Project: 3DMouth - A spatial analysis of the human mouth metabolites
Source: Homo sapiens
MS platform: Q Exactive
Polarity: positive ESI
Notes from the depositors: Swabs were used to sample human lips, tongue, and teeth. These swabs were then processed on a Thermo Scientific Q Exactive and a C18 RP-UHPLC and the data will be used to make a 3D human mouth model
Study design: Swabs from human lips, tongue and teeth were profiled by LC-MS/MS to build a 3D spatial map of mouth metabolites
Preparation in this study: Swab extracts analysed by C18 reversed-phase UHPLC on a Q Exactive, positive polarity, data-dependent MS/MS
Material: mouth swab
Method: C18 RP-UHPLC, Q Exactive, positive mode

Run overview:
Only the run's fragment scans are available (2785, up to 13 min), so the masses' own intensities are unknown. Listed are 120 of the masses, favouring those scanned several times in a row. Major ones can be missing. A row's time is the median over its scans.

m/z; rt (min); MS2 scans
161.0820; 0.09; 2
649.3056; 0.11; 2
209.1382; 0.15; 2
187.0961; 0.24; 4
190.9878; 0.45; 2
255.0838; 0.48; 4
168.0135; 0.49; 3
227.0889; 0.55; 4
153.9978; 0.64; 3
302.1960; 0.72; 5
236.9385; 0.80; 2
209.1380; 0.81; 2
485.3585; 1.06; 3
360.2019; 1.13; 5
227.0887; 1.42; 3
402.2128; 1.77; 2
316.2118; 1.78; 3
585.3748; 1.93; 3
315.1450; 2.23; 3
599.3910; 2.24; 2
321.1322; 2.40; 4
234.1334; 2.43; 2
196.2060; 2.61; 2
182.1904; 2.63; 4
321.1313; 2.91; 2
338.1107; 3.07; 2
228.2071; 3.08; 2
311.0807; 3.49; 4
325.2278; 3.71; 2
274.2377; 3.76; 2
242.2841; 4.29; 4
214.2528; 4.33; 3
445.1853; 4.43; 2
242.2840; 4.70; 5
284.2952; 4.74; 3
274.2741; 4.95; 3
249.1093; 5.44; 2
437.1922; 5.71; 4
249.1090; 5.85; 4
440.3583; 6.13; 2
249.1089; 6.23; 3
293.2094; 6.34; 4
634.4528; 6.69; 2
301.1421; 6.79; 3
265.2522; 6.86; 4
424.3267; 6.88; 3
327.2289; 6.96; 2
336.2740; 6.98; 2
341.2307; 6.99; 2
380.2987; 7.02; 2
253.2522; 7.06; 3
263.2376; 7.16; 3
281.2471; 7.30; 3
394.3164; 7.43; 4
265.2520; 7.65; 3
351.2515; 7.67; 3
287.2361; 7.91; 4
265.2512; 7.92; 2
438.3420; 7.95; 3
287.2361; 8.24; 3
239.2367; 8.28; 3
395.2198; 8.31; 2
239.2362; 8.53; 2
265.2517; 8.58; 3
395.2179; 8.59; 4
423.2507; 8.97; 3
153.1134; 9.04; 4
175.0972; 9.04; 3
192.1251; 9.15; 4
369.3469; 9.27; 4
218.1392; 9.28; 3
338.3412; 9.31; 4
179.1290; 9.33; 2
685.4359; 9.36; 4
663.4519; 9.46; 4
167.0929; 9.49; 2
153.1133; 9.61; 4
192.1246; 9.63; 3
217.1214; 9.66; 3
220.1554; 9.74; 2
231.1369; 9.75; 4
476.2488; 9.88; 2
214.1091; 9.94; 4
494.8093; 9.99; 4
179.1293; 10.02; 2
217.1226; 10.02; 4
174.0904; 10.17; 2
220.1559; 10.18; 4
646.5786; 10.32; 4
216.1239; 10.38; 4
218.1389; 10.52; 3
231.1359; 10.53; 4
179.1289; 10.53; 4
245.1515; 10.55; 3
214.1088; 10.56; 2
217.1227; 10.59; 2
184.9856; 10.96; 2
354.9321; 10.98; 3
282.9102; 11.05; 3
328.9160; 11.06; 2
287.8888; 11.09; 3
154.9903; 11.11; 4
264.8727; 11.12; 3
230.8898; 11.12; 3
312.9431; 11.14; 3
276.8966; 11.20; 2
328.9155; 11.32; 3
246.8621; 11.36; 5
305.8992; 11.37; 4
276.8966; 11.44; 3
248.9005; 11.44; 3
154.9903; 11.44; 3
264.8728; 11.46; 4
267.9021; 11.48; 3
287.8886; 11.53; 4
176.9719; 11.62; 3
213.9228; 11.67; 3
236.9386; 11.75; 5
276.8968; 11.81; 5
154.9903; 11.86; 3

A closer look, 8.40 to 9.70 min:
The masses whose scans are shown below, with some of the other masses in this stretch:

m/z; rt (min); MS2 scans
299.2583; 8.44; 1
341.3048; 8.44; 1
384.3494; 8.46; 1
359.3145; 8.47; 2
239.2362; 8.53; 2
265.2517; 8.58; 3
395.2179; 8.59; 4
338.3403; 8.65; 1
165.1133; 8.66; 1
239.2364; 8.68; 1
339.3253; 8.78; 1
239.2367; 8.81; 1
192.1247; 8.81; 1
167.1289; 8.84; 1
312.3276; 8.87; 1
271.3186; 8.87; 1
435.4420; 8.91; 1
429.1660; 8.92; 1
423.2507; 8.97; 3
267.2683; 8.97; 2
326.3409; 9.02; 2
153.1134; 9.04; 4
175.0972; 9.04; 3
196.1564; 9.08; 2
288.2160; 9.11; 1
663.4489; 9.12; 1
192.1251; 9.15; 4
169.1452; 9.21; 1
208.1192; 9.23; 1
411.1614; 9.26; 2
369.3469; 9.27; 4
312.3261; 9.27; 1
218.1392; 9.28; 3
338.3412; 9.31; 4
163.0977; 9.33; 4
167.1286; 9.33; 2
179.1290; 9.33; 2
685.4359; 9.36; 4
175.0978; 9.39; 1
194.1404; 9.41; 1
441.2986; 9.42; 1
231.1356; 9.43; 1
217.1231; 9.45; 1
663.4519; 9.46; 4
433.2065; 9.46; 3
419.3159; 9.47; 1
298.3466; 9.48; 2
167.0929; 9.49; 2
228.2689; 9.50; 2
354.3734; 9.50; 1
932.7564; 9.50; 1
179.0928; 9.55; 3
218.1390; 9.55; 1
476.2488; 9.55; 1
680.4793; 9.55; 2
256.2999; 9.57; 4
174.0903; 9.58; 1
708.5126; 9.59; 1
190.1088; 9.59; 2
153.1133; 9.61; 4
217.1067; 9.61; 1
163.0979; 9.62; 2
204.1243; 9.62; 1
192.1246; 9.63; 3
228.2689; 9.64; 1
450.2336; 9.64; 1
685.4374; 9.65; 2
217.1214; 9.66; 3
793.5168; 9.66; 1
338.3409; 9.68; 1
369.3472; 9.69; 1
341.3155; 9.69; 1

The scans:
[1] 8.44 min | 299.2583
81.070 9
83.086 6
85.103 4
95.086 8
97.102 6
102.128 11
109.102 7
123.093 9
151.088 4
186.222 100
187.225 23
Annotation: Best ion formula, uncertain: C18H35O3+. Another ion of the same compound would help confirm this.

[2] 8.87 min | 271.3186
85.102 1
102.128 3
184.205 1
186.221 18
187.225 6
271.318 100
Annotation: Ion formula C18H40N+; adduct and structure open. Class: Organonitrogen compounds. The selected precursor is its M+1 isotope peak.

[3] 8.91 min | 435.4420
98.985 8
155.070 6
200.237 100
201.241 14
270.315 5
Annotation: Tentative formulas, best first: C27H55N4+, score 0.08.

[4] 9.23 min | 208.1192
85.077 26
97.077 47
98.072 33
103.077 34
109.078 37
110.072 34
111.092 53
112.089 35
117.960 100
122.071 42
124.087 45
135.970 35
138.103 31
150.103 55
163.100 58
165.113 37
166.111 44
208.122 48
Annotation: Best ion formula, uncertain: C9H14N5O+. Another ion of the same compound would help confirm this.
Annotated peaks:
- 85.077: C4H9N2+
- 97.077: C5H9N2+
- 98.072: C4H8N3+
- 109.078: C6H9N2+
- 110.072: C5H8N3+
- 111.092: C6H11N2+
- 122.071: C6H8N3+
- 124.087: C6H10N3+
- 138.103: C7H12N3+
- 150.103: C8H12N3+
- 163.100: C8H11N4+
- 165.113: C8H13N4+
- 208.122: C9H14N5O+ precursor

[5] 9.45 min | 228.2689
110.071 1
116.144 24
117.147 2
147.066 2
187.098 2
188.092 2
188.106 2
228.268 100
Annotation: Ion formula C15H34N+; adduct and structure open. Class: Organonitrogen compounds.
Annotated peaks:
- 116.144: C7H18N+
- 228.268: C15H34N+ precursor

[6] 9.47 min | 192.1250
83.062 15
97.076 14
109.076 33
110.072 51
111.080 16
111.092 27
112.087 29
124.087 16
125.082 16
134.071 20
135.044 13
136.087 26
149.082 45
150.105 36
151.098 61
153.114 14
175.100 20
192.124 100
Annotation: Ion formula C9H14N5+; adduct and structure open.
Annotated peaks:
- 83.062: C4H7N2+
- 97.076: C5H9N2+
- 109.076: C6H9N2+
- 110.072: C5H8N3+
- 111.092: C6H11N2+
- 112.087: C5H10N3+
- 124.087: C6H10N3+
- 125.082: C5H9N4+
- 134.071: C7H8N3+
- 136.087: C7H10N3+
- 149.082: C7H9N4+
- 150.105: C8H12N3+
- 151.098: C7H11N4+
- 153.114: C7H13N4+
- 175.100: C9H11N4+
- 192.124: C9H14N5+ precursor

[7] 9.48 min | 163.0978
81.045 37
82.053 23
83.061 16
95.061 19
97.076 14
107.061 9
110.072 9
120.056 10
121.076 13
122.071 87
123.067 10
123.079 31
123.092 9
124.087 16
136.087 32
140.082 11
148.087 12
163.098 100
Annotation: Ion formula C8H11N4+; adduct and structure open.
Annotated peaks:
- 81.045: C4H5N2+
- 83.061: C4H7N2+
- 95.061: C5H7N2+
- 97.076: C5H9N2+
- 107.061: C6H7N2+
- 110.072: C5H8N3+
- 120.056: C6H6N3+
- 121.076: C7H9N2+
- 122.071: C6H8N3+
- 123.067: C5H7N4+
- 123.092: C7H11N2+
- 124.087: C6H10N3+
- 136.087: C7H10N3+
- 163.098: C8H11N4+ precursor

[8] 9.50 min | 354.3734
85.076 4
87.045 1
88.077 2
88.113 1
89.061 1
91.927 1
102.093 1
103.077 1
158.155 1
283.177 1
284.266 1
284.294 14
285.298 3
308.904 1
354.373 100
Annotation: Ion C23H48NO+, likely [M+H]+ of C23H47NO; structure open. Class: Fatty Acyls.
Annotated peaks:
- 88.077: C4H10NO+
- 88.113: C5H14N+
- 102.093: C5H12NO+
- 158.155: C9H20NO+
- 284.294: C18H38NO+
- 354.373: C23H48NO+ precursor
Possible structures for C23H47NO [M+H]+ (probability):
- amylamine-C18:0, CCCCCCCCCCCCCCCCCC(=O)NCCCCC 0.11
- N-(3-methylbutyl)octadecanamide, CCCCCCCCCCCCCCCCCC(=O)NCCC(C)C 0.09
- CCCCCCCCCCCCCCCCCC(=O)NCC(C)CC (in silico) 0.07
- none of these 0.73

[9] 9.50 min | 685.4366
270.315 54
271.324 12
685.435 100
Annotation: Ion formula C42H63NaO4P+; adduct and structure open. Another ion of the same compound would help confirm this.

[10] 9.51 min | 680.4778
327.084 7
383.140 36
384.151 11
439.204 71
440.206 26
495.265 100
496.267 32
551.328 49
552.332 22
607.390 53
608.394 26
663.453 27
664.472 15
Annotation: Ion formula C42H67NO4P+; adduct and structure open. Class: Organic phosphoric acids and derivatives.
Annotated peaks:
- 383.140: C22H24O4P+
- 439.204: C26H32O4P+
- 495.265: C30H40O4P+
- 551.328: C34H48O4P+
- 607.390: C38H56O4P+
- 663.453: C42H64O4P+

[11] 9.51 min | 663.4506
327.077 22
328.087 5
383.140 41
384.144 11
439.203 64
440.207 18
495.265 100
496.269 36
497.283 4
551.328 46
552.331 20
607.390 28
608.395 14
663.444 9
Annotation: [M+H]+ of Tris(2,4-di-tert-butylphenyl)phosphate (C42H63O4P); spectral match. CC(C)(C)c1ccc(OP(=O)(Oc2ccc(C(C)(C)C)cc2C(C)(C)C)Oc2ccc(C(C)(C)C)cc2C(C)(C)C)c(C(C)(C)C)c1. Belongs to Organic acids and derivatives > Organic phosphoric acids and derivatives.
Annotated peaks:
- 327.077: C18H16O4P+
- 383.140: C22H24O4P+
- 439.203: C26H32O4P+
- 495.265: C30H40O4P+
- 551.328: C34H48O4P+
- 607.390: C38H56O4P+

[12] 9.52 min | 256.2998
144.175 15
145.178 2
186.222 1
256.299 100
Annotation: Ion formula C17H38N+; adduct and structure open. Class: Organonitrogen compounds.
Annotated peaks:
- 144.175: C9H22N+
- 186.222: C12H28N+
- 256.299: C17H38N+ precursor

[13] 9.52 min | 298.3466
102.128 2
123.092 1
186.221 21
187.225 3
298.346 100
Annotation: Ion formula C20H44N+; adduct and structure open. Class: Organonitrogen compounds.
Annotated peaks:
- 102.128: C6H16N+
- 186.221: C12H28N+
- 298.346: C20H44N+ precursor

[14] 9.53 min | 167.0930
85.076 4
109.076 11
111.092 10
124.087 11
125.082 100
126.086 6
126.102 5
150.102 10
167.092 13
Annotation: Ion C7H11N4O+, likely [M+H]+ of C7H10N4O; structure open. Class: Organonitrogen compounds.
Annotated peaks:
- 85.076: C4H9N2+
- 109.076: C6H9N2+
- 111.092: C6H11N2+
- 124.087: C6H10N3+
- 125.082: C5H9N4+
- 167.092: C7H11N4O+ precursor
Possible structures for C7H10N4O [M+H]+ (probability):
- CC(=O)Nc1nc(C)nc(C)n1 (in silico) 0.06
- CC(=O)Nc1nnc(C)c(C)n1 (in silico) 0.05
- N-[6-(methylamino)pyrimidin-4-yl]acetamide, CNc1cc(NC(C)=O)ncn1 0.04
- none of these 0.85

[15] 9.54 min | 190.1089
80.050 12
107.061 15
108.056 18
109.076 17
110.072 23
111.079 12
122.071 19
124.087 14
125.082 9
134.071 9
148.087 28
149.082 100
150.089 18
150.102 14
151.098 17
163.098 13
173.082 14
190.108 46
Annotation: Ion formula C9H12N5+; adduct and structure open.
Annotated peaks:
- 80.050: C5H6N+
- 107.061: C6H7N2+
- 108.056: C5H6N3+
- 109.076: C6H9N2+
- 110.072: C5H8N3+
- 122.071: C6H8N3+
- 124.087: C6H10N3+
- 125.082: C5H9N4+
- 134.071: C7H8N3+
- 148.087: C8H10N3+
- 149.082: C7H9N4+
- 150.102: C8H12N3+
- 151.098: C7H11N4+
- 163.098: C8H11N4+
- 173.082: C9H9N4+
- 190.108: C9H12N5+ precursor

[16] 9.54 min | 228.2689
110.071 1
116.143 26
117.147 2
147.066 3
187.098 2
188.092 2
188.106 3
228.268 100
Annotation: Ion formula C15H34N+; adduct and structure open.
Annotated peaks:
- 116.143: C7H18N+
- 228.268: C15H34N+ precursor

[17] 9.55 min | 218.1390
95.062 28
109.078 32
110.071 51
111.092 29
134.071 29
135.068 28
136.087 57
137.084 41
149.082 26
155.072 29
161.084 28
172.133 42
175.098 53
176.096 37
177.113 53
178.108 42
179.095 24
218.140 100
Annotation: Best ion formula, uncertain: C10H20NO4+. A better scan would help confirm this.
Annotated peaks:
- 149.082: C6H13O4+
- 155.072: C8H11O3+
- 172.133: C9H18NO2+
- 175.098: C8H15O4+
- 177.113: C8H17O4+
- 178.108: C7H16NO4+
- 218.140: C10H20NO4+ precursor

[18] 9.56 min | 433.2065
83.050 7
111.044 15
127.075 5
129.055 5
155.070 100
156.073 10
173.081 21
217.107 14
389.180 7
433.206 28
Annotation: [M+H]+ of C20H32O10; best candidate, uncertain: 1,4,7,14,17,20-hexaoxacyclohexacosane-8,13,21,26-tetrone, O=C1CCCCC(=O)OCCOCCOC(=O)CCCCC(=O)OCCOCCO1. Class: Carboxylic acids and derivatives.
Annotated peaks:
- 83.050: C5H7O+
- 111.044: C6H7O2+
- 127.075: C7H11O2+
- 129.055: C6H9O3+
- 155.070: C8H11O3+
- 173.081: C8H13O4+
- 217.107: C10H17O5+
- 389.180: C18H29O9+
- 433.206: C20H33O10+ precursor
Possible structures for C20H32O10 [M+H]+ (probability):
- 1,4,7,14,17,20-hexaoxacyclohexacosane-8,13,21,26-tetrone, O=C1CCCCC(=O)OCCOCCOC(=O)CCCCC(=O)OCCOCCO1 0.67
- none of these 0.33

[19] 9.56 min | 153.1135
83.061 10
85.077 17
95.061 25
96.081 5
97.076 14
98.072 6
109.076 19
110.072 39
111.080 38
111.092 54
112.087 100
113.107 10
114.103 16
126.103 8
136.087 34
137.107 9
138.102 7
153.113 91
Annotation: Ion formula C7H13N4+; adduct and structure open.
Annotated peaks:
- 83.061: C4H7N2+
- 85.077: C4H9N2+
- 95.061: C5H7N2+
- 96.081: C6H10N+
- 97.076: C5H9N2+
- 98.072: C4H8N3+
- 109.076: C6H9N2+
- 110.072: C5H8N3+
- 111.092: C6H11N2+
- 112.087: C5H10N3+
- 113.107: C6H13N2+
- 114.103: C5H12N3+
- 126.103: C6H12N3+
- 136.087: C7H10N3+
- 153.113: C7H13N4+ precursor

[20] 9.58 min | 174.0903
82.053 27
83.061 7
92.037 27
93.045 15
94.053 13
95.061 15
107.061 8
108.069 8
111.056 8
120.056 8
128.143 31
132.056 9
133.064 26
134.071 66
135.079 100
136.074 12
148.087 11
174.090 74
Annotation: Unassigned.

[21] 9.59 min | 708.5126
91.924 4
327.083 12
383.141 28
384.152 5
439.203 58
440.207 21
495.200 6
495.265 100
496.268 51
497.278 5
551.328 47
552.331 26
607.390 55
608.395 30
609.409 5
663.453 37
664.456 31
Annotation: Neutral losses: C2H7N to 663.453. Tentative formulas, best first: C37H75NO9P+, score 0.08.

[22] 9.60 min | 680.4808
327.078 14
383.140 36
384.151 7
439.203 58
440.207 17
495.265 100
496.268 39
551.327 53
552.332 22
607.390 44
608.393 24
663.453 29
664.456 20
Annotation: Ion formula C42H67NO4P+; adduct and structure open. Class: Organic phosphoric acids and derivatives.
Annotated peaks:
- 327.078: C18H16O4P+
- 383.140: C22H24O4P+
- 439.203: C26H32O4P+
- 495.265: C30H40O4P+
- 551.327: C34H48O4P+
- 607.390: C38H56O4P+
- 608.393: C37H55NO4P+
- 663.453: C42H64O4P+
- 664.456: C41H63NO4P+

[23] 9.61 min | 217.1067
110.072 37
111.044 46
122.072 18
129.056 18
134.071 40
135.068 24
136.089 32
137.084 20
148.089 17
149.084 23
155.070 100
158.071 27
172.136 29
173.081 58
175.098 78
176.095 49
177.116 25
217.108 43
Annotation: Best ion formula, uncertain: C9H14N4NaO+. A better scan would help confirm this.
Annotated peaks:
- 110.072: C5H8N3+
- 122.072: C6H8N3+
- 134.071: C7H8N3+
- 135.068: C6H7N4+
- 137.084: C6H9N4+
- 148.089: C8H10N3+
- 173.081: C7H10N4Na+
- 177.116: C9H13N4+
- 217.108: C9H14N4NaO+ precursor

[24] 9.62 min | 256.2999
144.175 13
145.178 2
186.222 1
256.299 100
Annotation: Ion formula C17H38N+; adduct and structure open. Class: Organonitrogen compounds.
Annotated peaks:
- 144.175: C9H22N+
- 186.222: C12H28N+
- 256.299: C17H38N+ precursor

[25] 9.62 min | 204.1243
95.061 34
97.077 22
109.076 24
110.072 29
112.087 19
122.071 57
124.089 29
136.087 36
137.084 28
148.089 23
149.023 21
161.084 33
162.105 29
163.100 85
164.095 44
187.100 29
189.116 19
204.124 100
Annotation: Ion formula C10H14N5+; adduct and structure open.
Annotated peaks:
- 95.061: C5H7N2+
- 97.077: C5H9N2+
- 109.076: C6H9N2+
- 110.072: C5H8N3+
- 112.087: C5H10N3+
- 122.071: C6H8N3+
- 124.089: C6H10N3+
- 136.087: C7H10N3+
- 137.084: C6H9N4+
- 148.089: C8H10N3+
- 161.084: C8H9N4+
- 162.105: C9H12N3+
- 163.100: C8H11N4+
- 164.095: C7H10N5+
- 187.100: C10H11N4+
- 204.124: C10H14N5+ precursor

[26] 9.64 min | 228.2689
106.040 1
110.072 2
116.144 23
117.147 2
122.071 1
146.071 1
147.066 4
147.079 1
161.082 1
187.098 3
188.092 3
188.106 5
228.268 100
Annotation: Ion formula C15H34N+; adduct and structure open. Class: Organonitrogen compounds.
Annotated peaks:
- 116.144: C7H18N+
- 228.268: C15H34N+ precursor

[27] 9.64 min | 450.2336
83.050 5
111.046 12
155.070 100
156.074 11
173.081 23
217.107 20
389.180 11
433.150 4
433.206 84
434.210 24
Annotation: Likely 1,4,7,14,17,20-hexaoxacyclohexacosane-8,13,21,26-tetrone, O=C1CCCCC(=O)OCCOCCOC(=O)CCCCC(=O)OCCOCCO1 (C20H32O10, [M+NH4]+). Class: Carboxylic acids and derivatives.
Annotated peaks:
- 83.050: C5H7O+
- 111.046: C6H7O2+
- 155.070: C8H11O3+
- 173.081: C8H13O4+
- 217.107: C10H17O5+
- 389.180: C18H29O9+
- 433.206: C20H33O10+
Possible structures for C20H32O10 [M+NH4]+ (probability):
- 1,4,7,14,17,20-hexaoxacyclohexacosane-8,13,21,26-tetrone, O=C1CCCCC(=O)OCCOCCOC(=O)CCCCC(=O)OCCOCCO1 0.74
- none of these 0.26

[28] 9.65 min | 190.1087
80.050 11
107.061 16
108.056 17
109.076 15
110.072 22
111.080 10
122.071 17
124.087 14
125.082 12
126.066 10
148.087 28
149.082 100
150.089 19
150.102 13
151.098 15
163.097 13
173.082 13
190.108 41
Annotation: Ion formula C9H12N5+; adduct and structure open.
Annotated peaks:
- 80.050: C5H6N+
- 107.061: C6H7N2+
- 108.056: C5H6N3+
- 109.076: C6H9N2+
- 110.072: C5H8N3+
- 122.071: C6H8N3+
- 124.087: C6H10N3+
- 125.082: C5H9N4+
- 148.087: C8H10N3+
- 149.082: C7H9N4+
- 150.102: C8H12N3+
- 151.098: C7H11N4+
- 163.097: C8H11N4+
- 173.082: C9H9N4+
- 190.108: C9H12N5+ precursor

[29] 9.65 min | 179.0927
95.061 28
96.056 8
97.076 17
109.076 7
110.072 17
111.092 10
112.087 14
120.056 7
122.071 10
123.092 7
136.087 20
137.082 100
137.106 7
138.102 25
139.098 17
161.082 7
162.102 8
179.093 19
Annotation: Ion C8H11N4O+, likely [M+H]+ of C8H10N4O; structure open.
Annotated peaks:
- 95.061: C5H7N2+
- 96.056: C4H6N3+
- 97.076: C5H9N2+
- 109.076: C6H9N2+
- 110.072: C5H8N3+
- 111.092: C6H11N2+
- 112.087: C5H10N3+
- 120.056: C6H6N3+
- 122.071: C6H8N3+
- 123.092: C7H11N2+
- 136.087: C7H10N3+
- 137.082: C6H9N4+
- 161.082: C8H9N4+
- 179.093: C8H11N4O+ precursor

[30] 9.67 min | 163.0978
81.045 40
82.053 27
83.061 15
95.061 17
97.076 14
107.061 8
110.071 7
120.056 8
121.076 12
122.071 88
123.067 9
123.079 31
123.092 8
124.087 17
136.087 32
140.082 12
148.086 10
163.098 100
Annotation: Ion formula C8H11N4+; adduct and structure open.
Annotated peaks:
- 81.045: C4H5N2+
- 83.061: C4H7N2+
- 95.061: C5H7N2+
- 97.076: C5H9N2+
- 107.061: C6H7N2+
- 110.071: C5H8N3+
- 120.056: C6H6N3+
- 121.076: C7H9N2+
- 122.071: C6H8N3+
- 123.067: C5H7N4+
- 123.092: C7H11N2+
- 124.087: C6H10N3+
- 136.087: C7H10N3+
- 163.098: C8H11N4+ precursor

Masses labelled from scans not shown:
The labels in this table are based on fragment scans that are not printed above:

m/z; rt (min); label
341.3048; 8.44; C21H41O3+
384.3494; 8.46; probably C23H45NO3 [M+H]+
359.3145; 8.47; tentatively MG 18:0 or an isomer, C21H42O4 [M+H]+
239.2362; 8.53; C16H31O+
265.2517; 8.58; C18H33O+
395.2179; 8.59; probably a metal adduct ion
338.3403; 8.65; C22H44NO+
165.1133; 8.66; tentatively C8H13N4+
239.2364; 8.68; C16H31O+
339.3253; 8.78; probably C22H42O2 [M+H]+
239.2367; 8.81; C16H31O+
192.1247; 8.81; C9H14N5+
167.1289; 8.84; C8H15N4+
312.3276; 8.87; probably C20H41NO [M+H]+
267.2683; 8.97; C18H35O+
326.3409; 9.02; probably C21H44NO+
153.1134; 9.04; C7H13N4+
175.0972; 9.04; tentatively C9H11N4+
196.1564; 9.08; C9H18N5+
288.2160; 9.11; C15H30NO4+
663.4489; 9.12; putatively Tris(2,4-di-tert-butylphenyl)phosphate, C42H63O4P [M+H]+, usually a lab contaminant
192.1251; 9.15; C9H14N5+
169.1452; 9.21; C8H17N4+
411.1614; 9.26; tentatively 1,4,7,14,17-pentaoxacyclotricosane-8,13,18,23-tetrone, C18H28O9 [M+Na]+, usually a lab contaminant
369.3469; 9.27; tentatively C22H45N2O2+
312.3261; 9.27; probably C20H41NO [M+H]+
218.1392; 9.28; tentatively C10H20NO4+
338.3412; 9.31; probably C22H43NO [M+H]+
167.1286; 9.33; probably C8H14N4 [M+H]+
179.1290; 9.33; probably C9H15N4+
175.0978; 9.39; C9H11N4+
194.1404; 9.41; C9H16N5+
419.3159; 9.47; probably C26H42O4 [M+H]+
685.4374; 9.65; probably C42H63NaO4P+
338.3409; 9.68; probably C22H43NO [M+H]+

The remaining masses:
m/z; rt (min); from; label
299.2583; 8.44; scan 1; tentatively C18H35O3+
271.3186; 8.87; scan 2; perhaps an isotope peak of C18H40N+
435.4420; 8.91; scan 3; unknown
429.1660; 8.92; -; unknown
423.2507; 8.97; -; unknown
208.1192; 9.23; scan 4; tentatively C9H14N5O+
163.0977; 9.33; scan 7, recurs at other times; C8H11N4+ (perhaps background, or a peak's tail)
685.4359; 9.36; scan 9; probably C42H63NaO4P+
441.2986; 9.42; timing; probably [M+Na]+ of the molecule that gives 419.3159 (C26H42O4)
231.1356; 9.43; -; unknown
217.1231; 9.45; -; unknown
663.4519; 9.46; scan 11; putatively Tris(2,4-di-tert-butylphenyl)phosphate, C42H63O4P [M+H]+, usually a lab contaminant
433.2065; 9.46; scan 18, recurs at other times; tentatively 1,4,7,14,17,20-hexaoxacyclohexacosane-8,13,21,26-tetrone, C20H32O10 [M+H]+, usually a lab contaminant (perhaps background, or a peak's tail)
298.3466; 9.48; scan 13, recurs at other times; C20H44N+ (perhaps background, or a peak's tail)
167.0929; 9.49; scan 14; probably C7H10N4O [M+H]+
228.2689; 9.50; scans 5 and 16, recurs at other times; C15H34N+ (perhaps background, or a peak's tail)
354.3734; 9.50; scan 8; probably C23H47NO [M+H]+
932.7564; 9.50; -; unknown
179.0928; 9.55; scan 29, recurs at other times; probably C8H10N4O [M+H]+ (perhaps background, or a peak's tail)
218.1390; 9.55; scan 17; tentatively C10H20NO4+
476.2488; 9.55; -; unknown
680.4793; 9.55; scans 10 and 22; C42H67NO4P+
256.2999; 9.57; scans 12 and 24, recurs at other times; C17H38N+ (perhaps background, or a peak's tail)
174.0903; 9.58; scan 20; unknown
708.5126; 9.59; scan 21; unknown
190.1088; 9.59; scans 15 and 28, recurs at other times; C9H12N5+ (perhaps background, or a peak's tail)
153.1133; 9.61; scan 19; C7H13N4+
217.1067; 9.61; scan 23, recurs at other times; tentatively C9H14N4NaO+ (perhaps background, or a peak's tail)
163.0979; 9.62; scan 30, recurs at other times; C8H11N4+ (perhaps background, or a peak's tail)
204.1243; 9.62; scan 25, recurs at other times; C10H14N5+ (perhaps background, or a peak's tail)
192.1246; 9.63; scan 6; C9H14N5+
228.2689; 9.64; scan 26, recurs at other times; C15H34N+ (perhaps background, or a peak's tail)
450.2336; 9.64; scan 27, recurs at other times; likely 1,4,7,14,17,20-hexaoxacyclohexacosane-8,13,21,26-tetrone, C20H32O10 [M+NH4]+, usually a lab contaminant (perhaps background, or a peak's tail)
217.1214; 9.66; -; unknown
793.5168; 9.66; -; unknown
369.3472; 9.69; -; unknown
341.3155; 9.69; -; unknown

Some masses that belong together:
- At 9.47 min, 2 masses probably come from one molecule, C26H42O4: 419.3159 [M+H]+ and 441.2986 [M+Na]+.